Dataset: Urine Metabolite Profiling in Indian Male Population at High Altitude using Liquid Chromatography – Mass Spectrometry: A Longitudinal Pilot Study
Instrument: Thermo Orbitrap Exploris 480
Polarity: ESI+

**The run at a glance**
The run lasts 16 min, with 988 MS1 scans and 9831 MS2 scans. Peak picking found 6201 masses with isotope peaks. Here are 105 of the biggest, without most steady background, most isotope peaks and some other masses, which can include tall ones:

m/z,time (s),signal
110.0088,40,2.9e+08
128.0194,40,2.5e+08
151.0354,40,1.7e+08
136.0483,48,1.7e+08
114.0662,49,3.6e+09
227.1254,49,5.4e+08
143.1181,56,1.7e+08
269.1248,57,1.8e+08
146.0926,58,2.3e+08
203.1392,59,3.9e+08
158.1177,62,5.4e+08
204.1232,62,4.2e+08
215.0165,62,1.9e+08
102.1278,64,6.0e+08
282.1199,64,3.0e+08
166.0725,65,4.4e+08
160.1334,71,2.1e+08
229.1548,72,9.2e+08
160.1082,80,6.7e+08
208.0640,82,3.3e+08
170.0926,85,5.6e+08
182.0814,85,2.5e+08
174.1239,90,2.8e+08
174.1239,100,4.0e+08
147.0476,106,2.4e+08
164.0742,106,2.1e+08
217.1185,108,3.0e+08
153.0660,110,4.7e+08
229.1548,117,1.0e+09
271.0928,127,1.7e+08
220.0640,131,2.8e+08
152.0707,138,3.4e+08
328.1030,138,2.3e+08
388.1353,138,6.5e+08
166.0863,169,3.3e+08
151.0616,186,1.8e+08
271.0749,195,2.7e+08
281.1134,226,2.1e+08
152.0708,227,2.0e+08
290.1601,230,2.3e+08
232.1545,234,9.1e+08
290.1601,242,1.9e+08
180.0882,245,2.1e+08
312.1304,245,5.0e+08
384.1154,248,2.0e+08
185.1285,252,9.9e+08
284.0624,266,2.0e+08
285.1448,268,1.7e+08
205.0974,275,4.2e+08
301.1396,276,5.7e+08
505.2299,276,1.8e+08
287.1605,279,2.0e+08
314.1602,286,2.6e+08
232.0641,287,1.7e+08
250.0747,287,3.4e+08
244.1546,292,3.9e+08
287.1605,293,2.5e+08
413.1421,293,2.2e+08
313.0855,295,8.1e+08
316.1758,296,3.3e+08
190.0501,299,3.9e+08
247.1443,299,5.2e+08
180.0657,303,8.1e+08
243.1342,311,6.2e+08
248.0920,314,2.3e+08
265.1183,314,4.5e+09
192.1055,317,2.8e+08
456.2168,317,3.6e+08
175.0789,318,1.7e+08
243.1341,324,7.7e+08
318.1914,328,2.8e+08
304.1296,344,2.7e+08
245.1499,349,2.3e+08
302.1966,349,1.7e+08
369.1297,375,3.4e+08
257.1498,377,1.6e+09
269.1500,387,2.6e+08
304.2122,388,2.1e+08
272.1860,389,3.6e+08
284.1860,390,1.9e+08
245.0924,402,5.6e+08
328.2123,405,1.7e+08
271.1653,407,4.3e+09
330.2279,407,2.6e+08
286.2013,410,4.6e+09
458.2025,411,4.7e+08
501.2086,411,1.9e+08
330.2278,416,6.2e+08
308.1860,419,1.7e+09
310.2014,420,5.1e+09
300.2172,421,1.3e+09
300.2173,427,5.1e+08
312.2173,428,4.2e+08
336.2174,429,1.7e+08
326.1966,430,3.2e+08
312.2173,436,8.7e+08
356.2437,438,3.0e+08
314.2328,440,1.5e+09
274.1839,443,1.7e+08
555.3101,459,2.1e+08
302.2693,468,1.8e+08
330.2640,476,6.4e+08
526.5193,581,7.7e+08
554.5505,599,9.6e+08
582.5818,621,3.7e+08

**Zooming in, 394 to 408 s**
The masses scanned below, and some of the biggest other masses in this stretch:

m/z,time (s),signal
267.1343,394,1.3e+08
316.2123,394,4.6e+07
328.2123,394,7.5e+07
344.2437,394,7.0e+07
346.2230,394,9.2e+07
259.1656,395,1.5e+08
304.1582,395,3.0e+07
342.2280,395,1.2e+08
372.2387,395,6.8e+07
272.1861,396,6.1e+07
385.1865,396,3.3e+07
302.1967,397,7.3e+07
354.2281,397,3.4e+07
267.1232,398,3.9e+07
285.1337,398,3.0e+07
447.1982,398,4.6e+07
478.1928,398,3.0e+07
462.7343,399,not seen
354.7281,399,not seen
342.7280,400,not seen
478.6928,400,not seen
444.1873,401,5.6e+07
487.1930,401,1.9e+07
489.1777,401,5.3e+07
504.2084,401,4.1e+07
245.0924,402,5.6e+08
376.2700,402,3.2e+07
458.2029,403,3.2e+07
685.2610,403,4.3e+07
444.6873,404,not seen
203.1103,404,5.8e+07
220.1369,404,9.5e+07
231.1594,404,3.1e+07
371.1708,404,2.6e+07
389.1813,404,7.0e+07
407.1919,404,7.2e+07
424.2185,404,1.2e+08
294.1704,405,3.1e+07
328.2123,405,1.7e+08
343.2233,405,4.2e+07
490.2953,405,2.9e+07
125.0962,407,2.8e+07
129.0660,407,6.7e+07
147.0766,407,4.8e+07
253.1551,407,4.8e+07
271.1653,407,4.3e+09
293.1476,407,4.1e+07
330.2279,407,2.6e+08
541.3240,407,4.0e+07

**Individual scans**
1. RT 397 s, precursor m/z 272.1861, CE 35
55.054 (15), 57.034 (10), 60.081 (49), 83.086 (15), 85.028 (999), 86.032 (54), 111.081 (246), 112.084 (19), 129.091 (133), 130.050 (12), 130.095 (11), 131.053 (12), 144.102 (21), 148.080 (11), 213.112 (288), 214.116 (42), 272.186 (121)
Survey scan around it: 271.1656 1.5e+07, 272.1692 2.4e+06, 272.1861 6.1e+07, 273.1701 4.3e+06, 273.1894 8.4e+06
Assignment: [M+H]+ of CAR 7:1, C14H25NO4 (rule-based lipid annotation).
Fragment ions: 272.186 C14H26NO4+ (precursor); 213.112 C11H17O4+ loss of C3H9N; 129.091 C7H13O2+; 111.081 C7H11O+; 85.028 C4H5O2+; 60.081 C3H10N+

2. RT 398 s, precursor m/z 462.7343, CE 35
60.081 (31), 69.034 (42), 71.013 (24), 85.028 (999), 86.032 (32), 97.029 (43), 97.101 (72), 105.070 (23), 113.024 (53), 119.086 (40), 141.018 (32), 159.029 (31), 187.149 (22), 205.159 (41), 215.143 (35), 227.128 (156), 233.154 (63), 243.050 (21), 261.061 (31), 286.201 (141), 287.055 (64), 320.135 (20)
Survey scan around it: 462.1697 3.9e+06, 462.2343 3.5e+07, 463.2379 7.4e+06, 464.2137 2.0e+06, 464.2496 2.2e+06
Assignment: By mass alone: 113.024 C5H5O3+, 97.101 C7H13+, 85.028 C4H5O2+. Commonly read as 85.028 (the acylcarnitine marker), though other structures fit.

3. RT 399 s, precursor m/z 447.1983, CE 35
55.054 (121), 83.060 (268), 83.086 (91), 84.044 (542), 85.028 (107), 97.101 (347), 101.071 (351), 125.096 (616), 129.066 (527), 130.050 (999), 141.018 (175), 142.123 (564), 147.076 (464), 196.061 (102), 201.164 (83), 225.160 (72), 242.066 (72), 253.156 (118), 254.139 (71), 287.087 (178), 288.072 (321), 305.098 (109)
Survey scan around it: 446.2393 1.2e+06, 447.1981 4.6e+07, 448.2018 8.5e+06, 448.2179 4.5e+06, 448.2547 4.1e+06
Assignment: Ion formula probably C19H31N2O10+. Confidence 0.77.
Fragment ions: 305.098 C11H17N2O8+; 288.072 C11H14NO8+; 287.087 C11H15N2O7+; 254.139 C13H20NO4+; 253.156 C13H21N2O3+; 242.066 C10H12NO6+; 225.160 C12H21N2O2+; 201.164 C15H21+; 196.061 C9H10NO4+; 147.076 C5H11N2O3+; 142.123 C8H16NO+; 141.018 C6H5O4+; 130.050 C5H8NO3+; 129.066 C5H9N2O2+; 125.096 C8H13O+; 101.071 C4H9N2O+; 97.101 C7H13+; 85.028 C4H5O2+; 84.044 C4H6NO+; 83.086 C6H11+; 83.060 C4H7N2+; 55.054 C4H7+

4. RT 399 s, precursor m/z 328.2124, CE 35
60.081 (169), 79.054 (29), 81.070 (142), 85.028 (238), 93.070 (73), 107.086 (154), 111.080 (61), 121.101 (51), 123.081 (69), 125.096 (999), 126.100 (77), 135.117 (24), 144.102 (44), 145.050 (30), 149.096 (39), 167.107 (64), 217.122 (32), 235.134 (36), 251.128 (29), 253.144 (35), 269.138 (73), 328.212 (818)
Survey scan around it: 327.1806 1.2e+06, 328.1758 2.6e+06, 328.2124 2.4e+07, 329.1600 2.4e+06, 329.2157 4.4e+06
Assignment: Composition C17H30NO5+; not identified further. Confidence 0.98.
Fragment ions: 328.212 C17H30NO5+ (precursor); 269.138 C14H21O5+ loss of C3H9N; 167.107 C10H15O2+; 144.102 C7H14NO2+; 125.096 C8H13O+; 123.081 C8H11O+; 121.101 C9H13+; 111.080 C7H11O+; 107.086 C8H11+; 93.070 C7H9+; 85.028 C4H5O2+; 81.070 C6H9+; 60.081 C3H10N+

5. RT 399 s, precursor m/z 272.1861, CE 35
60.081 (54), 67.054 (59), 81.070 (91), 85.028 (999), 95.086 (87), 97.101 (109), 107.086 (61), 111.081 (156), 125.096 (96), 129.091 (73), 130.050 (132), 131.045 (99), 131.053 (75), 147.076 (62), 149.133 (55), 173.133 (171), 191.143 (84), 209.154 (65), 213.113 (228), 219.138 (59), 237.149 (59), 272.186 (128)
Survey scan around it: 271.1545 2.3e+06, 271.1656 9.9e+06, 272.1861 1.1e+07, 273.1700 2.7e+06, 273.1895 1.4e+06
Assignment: Level 3: CAR 7:1 | C14H25NO4 | [M+H]+.
Fragment ions: 272.186 C14H26NO4+ (precursor); 237.149 C14H21O3+ loss of H2O + NH3; 219.138 C14H19O2+ loss of 2 H2O + NH3; 213.113 C11H17O4+ loss of C3H9N; 209.154 C13H21O2+ loss of CH5NO2; 191.143 C13H19O+; 173.133 C13H17+; 149.133 C11H17+; 130.050 C5H8NO3+; 129.091 C7H13O2+; 125.096 C8H13O+; 111.081 C7H11O+; 107.086 C8H11+; 97.101 C7H13+; 95.086 C7H11+; 85.028 C4H5O2+; 81.070 C6H9+; 67.054 C5H7+; 60.081 C3H10N+

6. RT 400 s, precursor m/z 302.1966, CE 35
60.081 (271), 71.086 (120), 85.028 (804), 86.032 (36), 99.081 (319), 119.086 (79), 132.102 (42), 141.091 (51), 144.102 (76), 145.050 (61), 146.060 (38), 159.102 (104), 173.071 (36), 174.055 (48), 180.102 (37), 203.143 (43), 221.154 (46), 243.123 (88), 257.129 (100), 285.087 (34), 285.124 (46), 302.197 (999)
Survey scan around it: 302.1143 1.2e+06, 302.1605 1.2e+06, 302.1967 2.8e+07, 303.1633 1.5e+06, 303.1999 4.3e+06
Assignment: acylcarnitine; CAR 8:1;O; C15H27NO5; [M+H]+.
Fragment ions: 302.197 C15H28NO5+ (precursor); 243.123 C12H19O5+ loss of C3H9N; 221.154 C14H21O2+; 203.143 C14H19O+; 159.102 C8H15O3+; 146.060 C9H8NO+; 145.050 C6H9O4+; 144.102 C7H14NO2+; 141.091 C8H13O2+; 132.102 C6H14NO2+; 119.086 C9H11+; 99.081 C6H11O+; 85.028 C4H5O2+; 71.086 C5H11+; 60.081 C3H10N+

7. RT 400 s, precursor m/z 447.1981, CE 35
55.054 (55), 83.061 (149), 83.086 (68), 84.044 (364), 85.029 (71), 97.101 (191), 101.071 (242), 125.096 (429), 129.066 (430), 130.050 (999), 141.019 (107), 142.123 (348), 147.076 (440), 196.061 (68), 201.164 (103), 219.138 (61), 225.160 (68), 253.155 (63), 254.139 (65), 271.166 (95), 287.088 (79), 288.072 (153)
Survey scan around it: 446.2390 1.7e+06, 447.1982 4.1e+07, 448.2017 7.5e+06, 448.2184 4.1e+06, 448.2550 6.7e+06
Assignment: Likely formula C19H30N2O10 ([M+H]+, ion C19H31N2O10+). Confidence 0.80. Class: Carboxylic acids and derivatives.
Fragment ions: 288.072 C11H14NO8+; 287.088 C11H15N2O7+; 271.166 C13H23N2O4+; 254.139 C13H20NO4+; 253.155 C13H21N2O3+; 225.160 C12H21N2O2+; 219.138 C14H19O2+; 201.164 C15H21+; 196.061 C9H10NO4+; 147.076 C5H11N2O3+; 142.123 C8H16NO+; 141.019 C6H5O4+; 130.050 C5H8NO3+; 129.066 C5H9N2O2+; 125.096 C8H13O+; 101.071 C4H9N2O+; 97.101 C7H13+; 85.029 C4H5O2+; 84.044 C4H6NO+; 83.086 C6H11+; 83.061 C4H7N2+; 55.054 C4H7+

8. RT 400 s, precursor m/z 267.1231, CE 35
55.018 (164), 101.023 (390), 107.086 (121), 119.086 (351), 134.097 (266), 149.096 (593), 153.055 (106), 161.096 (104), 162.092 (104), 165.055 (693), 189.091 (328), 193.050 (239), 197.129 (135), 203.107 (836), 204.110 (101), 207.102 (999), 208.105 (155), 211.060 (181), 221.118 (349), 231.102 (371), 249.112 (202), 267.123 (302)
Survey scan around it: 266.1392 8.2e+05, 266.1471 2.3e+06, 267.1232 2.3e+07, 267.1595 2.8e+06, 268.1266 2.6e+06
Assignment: Ion formula probably C14H19O5+. Confidence 0.79.
Fragment ions: 267.123 C14H19O5+ (precursor); 249.112 C14H17O4+ loss of H2O; 231.102 C14H15O3+ loss of 2 H2O; 221.118 C13H17O3+ loss of CH2O2; 211.060 C10H11O5+ loss of C4H8; 207.102 C12H15O3+ loss of C2H4O2; 203.107 C13H15O2+ loss of CH2O2 + H2O; 193.050 C10H9O4+ loss of C4H10O; 189.091 C12H13O2+ loss of C2H6O3; 165.055 C9H9O3+; 161.096 C11H13O+; 153.055 C8H9O3+; 149.096 C10H13O+; 119.086 C9H11+; 107.086 C8H11+; 101.023 C4H5O3+; 55.018 C3H3O+

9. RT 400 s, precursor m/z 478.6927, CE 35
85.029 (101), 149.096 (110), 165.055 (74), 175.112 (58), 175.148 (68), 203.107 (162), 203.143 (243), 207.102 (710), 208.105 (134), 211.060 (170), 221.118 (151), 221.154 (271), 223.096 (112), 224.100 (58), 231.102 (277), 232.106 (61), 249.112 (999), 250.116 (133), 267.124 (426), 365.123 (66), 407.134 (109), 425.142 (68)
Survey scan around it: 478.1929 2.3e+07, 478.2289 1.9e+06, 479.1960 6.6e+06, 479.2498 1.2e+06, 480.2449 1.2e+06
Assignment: By mass alone: 149.096 C10H13O+, 85.029 C4H5O2+.

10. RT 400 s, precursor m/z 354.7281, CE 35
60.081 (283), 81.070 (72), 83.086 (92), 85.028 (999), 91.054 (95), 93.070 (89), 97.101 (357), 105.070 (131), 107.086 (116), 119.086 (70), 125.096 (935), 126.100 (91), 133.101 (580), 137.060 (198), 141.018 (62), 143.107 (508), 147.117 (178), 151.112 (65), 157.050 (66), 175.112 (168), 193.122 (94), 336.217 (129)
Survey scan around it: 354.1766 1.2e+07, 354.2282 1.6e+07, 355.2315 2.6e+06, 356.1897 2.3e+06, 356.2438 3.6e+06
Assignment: By mass alone: 151.112 C10H15O+, 147.117 C11H15+, 143.107 C8H15O2+, 141.018 C6H5O4+, 137.060 C8H9O2+, 133.101 C10H13+, 125.096 C8H13O+, 119.086 C9H11+, 107.086 C8H11+, 105.070 C8H9+, 97.101 C7H13+, 93.070 C7H9+, 91.054 C7H7+, 85.028 C4H5O2+, 83.086 C6H11+, 81.070 C6H9+, 60.081 C3H10N+. Commonly read as 85.028 (the acylcarnitine marker), though other structures fit.

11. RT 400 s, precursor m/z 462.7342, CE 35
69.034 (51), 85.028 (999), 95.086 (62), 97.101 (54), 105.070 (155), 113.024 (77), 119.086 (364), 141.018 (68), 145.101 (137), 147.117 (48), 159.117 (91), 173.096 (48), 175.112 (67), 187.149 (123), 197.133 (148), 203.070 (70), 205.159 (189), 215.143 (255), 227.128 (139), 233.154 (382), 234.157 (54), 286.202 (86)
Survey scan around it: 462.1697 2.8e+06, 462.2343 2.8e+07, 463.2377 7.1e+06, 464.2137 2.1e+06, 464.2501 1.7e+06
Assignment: By mass alone: 159.117 C12H15+, 145.101 C11H13+, 141.018 C6H5O4+, 119.086 C9H11+, 113.024 C5H5O3+, 105.070 C8H9+, 97.101 C7H13+, 95.086 C7H11+, 85.028 C4H5O2+, 69.034 C4H5O+.

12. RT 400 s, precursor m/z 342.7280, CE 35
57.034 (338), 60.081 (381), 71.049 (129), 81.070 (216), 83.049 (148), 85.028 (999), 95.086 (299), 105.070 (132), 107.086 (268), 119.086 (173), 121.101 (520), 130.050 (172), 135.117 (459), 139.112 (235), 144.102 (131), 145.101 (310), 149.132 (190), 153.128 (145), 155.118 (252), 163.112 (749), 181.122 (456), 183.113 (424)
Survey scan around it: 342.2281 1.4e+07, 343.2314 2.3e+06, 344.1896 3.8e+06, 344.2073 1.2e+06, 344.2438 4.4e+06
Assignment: By mass alone: 139.112 C9H15O+, 135.117 C10H15+, 130.050 C5H8NO3+, 121.101 C9H13+, 119.086 C9H11+, 107.086 C8H11+, 105.070 C8H9+, 95.086 C7H11+, 85.028 C4H5O2+, 83.049 C5H7O+, 81.070 C6H9+, 71.049 C4H7O+, 60.081 C3H10N+, 57.034 C3H5O+. Commonly read as 85.028 (the acylcarnitine marker), though other structures fit.

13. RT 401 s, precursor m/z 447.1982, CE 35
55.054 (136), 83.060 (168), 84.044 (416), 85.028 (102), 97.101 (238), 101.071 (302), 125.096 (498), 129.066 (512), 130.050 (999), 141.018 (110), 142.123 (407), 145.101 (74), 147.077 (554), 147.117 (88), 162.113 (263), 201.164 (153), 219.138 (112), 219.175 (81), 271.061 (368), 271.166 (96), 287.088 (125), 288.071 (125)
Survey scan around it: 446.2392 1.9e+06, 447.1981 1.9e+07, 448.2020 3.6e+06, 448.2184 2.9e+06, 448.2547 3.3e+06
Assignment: Likely formula C19H30N2O10 ([M+H]+, ion C19H31N2O10+). Confidence 0.79. Class: Carboxylic acids and derivatives.
Fragment ions: 288.071 C11H14NO8+; 287.088 C11H15N2O7+; 271.166 C13H23N2O4+; 219.175 C15H23O+; 219.138 C14H19O2+; 201.164 C15H21+; 162.113 C7H16NO3+; 147.117 C11H15+; 147.077 C5H11N2O3+; 145.101 C11H13+; 142.123 C8H16NO+; 141.018 C6H5O4+; 130.050 C5H8NO3+; 129.066 C5H9N2O2+; 125.096 C8H13O+; 101.071 C4H9N2O+; 97.101 C7H13+; 85.028 C4H5O2+; 84.044 C4H6NO+; 83.060 C4H7N2+; 55.054 C4H7+

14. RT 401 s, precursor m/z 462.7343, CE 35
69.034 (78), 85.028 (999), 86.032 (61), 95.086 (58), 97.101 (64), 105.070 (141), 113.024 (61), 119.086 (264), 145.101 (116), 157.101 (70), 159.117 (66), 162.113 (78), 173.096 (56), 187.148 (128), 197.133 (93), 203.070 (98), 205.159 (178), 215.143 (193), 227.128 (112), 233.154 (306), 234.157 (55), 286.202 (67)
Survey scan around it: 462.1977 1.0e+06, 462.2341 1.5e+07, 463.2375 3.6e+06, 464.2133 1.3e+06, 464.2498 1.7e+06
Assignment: By mass alone: 173.096 C12H13O+, 162.113 C7H16NO3+, 159.117 C12H15+, 157.101 C12H13+, 145.101 C11H13+, 119.086 C9H11+, 113.024 C5H5O3+, 105.070 C8H9+, 97.101 C7H13+, 95.086 C7H11+, 85.028 C4H5O2+, 69.034 C4H5O+.

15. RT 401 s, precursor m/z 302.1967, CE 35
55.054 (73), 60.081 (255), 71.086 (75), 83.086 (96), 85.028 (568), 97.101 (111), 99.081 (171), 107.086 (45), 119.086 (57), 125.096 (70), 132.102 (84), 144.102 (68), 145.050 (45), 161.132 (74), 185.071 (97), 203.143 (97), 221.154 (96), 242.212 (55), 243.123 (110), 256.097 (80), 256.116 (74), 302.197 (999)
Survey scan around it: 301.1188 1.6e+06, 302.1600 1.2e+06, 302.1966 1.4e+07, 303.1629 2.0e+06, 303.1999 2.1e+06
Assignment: CAR 8:1;O, C15H27NO5, [M+H]+; acylcarnitine by its class-specific fragments. Only the carbons, unsaturation and extra oxygens of the chain are known.
Fragment ions: 302.197 C15H28NO5+ (precursor); 243.123 C12H19O5+ loss of C3H9N; 221.154 C14H21O2+; 203.143 C14H19O+; 161.132 C12H17+; 145.050 C6H9O4+; 144.102 C7H14NO2+; 132.102 C6H14NO2+; 125.096 C8H13O+; 119.086 C9H11+; 107.086 C8H11+; 99.081 C6H11O+; 97.101 C7H13+; 85.028 C4H5O2+; 83.086 C6H11+; 71.086 C5H11+; 60.081 C3H10N+; 55.054 C4H7+

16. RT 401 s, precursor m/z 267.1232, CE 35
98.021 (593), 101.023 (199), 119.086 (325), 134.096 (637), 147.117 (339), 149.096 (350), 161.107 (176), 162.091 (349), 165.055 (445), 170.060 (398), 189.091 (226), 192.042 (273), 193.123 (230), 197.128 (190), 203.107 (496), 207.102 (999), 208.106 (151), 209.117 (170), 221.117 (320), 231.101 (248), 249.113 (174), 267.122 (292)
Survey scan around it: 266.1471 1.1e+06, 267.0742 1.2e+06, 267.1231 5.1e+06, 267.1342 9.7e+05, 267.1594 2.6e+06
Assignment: Composition C14H19O5+; not identified further. Confidence 0.98.
Fragment ions: 267.122 C14H19O5+ (precursor); 249.113 C14H17O4+ loss of H2O; 231.101 C14H15O3+ loss of 2 H2O; 221.117 C13H17O3+ loss of CH2O2; 209.117 C12H17O3+ loss of C2H2O2; 207.102 C12H15O3+ loss of C2H4O2; 203.107 C13H15O2+ loss of CH2O2 + H2O; 193.123 C12H17O2+ loss of C2H2O3; 192.042 C10H8O4+•; 189.091 C12H13O2+ loss of C2H6O3; 165.055 C9H9O3+; 149.096 C10H13O+; 147.117 C11H15+; 119.086 C9H11+; 101.023 C4H5O3+

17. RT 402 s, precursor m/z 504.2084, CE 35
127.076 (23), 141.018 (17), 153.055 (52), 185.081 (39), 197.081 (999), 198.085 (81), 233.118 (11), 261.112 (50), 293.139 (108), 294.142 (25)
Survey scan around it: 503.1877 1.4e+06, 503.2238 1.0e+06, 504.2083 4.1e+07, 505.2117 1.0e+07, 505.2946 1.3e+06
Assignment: Likely formula C22H30O12 ([M+NH4]+, ion C22H34NO12+). Confidence 0.99.
Fragment ions: 293.139 C16H21O5+; 261.112 C15H17O4+; 197.081 C10H13O4+; 153.055 C8H9O3+

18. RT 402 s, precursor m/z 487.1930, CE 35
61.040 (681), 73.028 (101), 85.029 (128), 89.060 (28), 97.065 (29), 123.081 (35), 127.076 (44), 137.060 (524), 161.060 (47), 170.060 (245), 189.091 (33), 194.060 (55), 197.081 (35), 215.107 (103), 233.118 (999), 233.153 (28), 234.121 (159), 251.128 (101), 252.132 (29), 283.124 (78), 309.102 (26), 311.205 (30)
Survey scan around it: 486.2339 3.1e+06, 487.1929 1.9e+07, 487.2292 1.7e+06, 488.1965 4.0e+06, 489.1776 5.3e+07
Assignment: Formula candidates: C21H31N2O11+ 0.86. If C21H31N2O11+: fragment formulas: 251.128 C14H19O4+, 233.118 C14H17O3+, 215.107 C14H15O2+, 194.060 C13H8NO+, 170.060 C11H8NO+, 161.060 C10H9O2+, 137.060 C8H9O2+, 127.076 C7H11O2+, 85.029 C4H5O2+, 73.028 C3H5O2+.

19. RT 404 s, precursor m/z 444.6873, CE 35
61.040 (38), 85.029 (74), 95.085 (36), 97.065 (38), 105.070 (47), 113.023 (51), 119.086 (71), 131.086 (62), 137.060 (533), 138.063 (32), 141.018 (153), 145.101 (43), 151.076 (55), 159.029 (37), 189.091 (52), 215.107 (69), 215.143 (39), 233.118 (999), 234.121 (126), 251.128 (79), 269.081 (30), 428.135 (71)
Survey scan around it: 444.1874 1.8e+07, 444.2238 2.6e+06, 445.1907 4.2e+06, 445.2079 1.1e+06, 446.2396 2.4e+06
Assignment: By mass alone: 151.076 C9H11O2+, 141.018 C6H5O4+, 137.060 C8H9O2+, 131.086 C10H11+, 119.086 C9H11+, 113.023 C5H5O3+, 85.029 C4H5O2+.

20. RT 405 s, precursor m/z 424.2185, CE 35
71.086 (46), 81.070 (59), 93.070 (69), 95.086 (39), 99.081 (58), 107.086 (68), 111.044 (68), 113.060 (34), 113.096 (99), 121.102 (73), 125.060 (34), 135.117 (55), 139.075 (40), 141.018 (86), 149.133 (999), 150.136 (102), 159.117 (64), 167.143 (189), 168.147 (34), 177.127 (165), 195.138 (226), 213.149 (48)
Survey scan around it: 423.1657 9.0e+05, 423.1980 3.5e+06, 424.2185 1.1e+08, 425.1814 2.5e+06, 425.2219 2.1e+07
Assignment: Likely formula C18H30O10 ([M+NH4]+, ion C18H34NO10+). Confidence 0.98.
Fragment ions: 213.149 C12H21O3+; 195.138 C12H19O2+; 177.127 C12H17O+; 167.143 C11H19O+; 159.117 C12H15+; 149.133 C11H17+; 141.018 C6H5O4+; 139.075 C8H11O2+; 135.117 C10H15+; 121.102 C9H13+; 113.096 C7H13O+; 111.044 C6H7O2+; 107.086 C8H11+; 99.081 C6H11O+; 93.070 C7H9+; 81.070 C6H9+; 71.086 C5H11+

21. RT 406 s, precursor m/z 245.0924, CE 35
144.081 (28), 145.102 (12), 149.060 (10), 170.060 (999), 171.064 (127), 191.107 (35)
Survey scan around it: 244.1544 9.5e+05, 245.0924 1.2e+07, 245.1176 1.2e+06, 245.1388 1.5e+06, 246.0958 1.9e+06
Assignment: Ion formula probably C13H13N2O3+. Confidence 0.54.
Fragment ions: 170.060 C11H8NO+ loss of C2H5NO2
Possible structures for C13H12N2O3 [M+H]+ (probability): Indolyl-3-acryloylglycine, O=C(O)CNC(=O)C=Cc1c[nH]c2ccccc12: 0.11; none of these: 0.89

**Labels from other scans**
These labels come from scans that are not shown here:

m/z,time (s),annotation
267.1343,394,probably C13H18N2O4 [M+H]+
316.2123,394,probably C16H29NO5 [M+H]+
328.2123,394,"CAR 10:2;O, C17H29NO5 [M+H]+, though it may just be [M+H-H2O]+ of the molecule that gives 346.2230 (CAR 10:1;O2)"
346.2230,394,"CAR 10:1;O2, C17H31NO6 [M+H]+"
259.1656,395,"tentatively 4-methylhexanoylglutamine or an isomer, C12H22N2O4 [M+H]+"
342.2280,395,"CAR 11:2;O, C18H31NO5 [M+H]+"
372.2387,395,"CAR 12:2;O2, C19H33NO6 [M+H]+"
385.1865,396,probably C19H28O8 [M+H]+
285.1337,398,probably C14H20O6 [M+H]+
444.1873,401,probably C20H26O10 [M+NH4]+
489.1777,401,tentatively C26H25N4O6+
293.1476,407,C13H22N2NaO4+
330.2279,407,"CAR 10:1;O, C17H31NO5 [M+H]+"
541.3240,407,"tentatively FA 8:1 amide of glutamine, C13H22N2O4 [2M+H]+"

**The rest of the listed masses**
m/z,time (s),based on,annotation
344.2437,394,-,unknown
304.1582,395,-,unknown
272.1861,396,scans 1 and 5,"CAR 7:1, C14H25NO4 [M+H]+"
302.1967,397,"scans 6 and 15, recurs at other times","CAR 8:1;O, C15H27NO5 [M+H]+ (perhaps background, or a peak's tail)"
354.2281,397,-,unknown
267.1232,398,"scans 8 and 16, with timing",probably [M+H-H2O]+ of the molecule that gives 285.1337 (C14H20O6)
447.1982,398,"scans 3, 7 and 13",probably C19H30N2O10 [M+H]+
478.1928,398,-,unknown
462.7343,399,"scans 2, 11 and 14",unknown
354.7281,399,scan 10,unknown
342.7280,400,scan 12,unknown
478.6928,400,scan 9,unknown
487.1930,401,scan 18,unknown
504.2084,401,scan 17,probably C22H30O12 [M+NH4]+
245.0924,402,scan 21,tentatively C13H13N2O3+
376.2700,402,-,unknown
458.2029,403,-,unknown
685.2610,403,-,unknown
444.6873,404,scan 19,unknown
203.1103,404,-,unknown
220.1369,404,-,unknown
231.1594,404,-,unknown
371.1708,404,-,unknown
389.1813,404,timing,probably [M+H-H2O]+ of the molecule that gives 424.2185 (C18H30O10)
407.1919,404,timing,probably [M+H]+ of the molecule that gives 424.2185 (C18H30O10)
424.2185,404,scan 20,probably C18H30O10 [M+NH4]+
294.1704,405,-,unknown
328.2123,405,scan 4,C17H30NO5+
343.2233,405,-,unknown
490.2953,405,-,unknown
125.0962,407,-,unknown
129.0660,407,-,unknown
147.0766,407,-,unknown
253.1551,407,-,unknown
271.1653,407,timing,probably [M+H]+ of the molecule that gives 541.3240 (tentatively FA 8:1 amide of glutamine)

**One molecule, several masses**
- At 398 s, 2 masses probably come from one molecule, C14H20O6: 285.1337 [M+H]+ and 267.1232 [M+H-H2O]+.
- At 404 s, 3 masses probably come from one molecule, C18H30O10: 424.2185 [M+NH4]+, 407.1919 [M+H]+ and 389.1813 [M+H-H2O]+.
- At 407 s, 2 masses probably come from one molecule, tentatively FA 8:1 amide of glutamine (C13H22N2O4): 541.3240 [2M+H]+ and 271.1653 [M+H]+.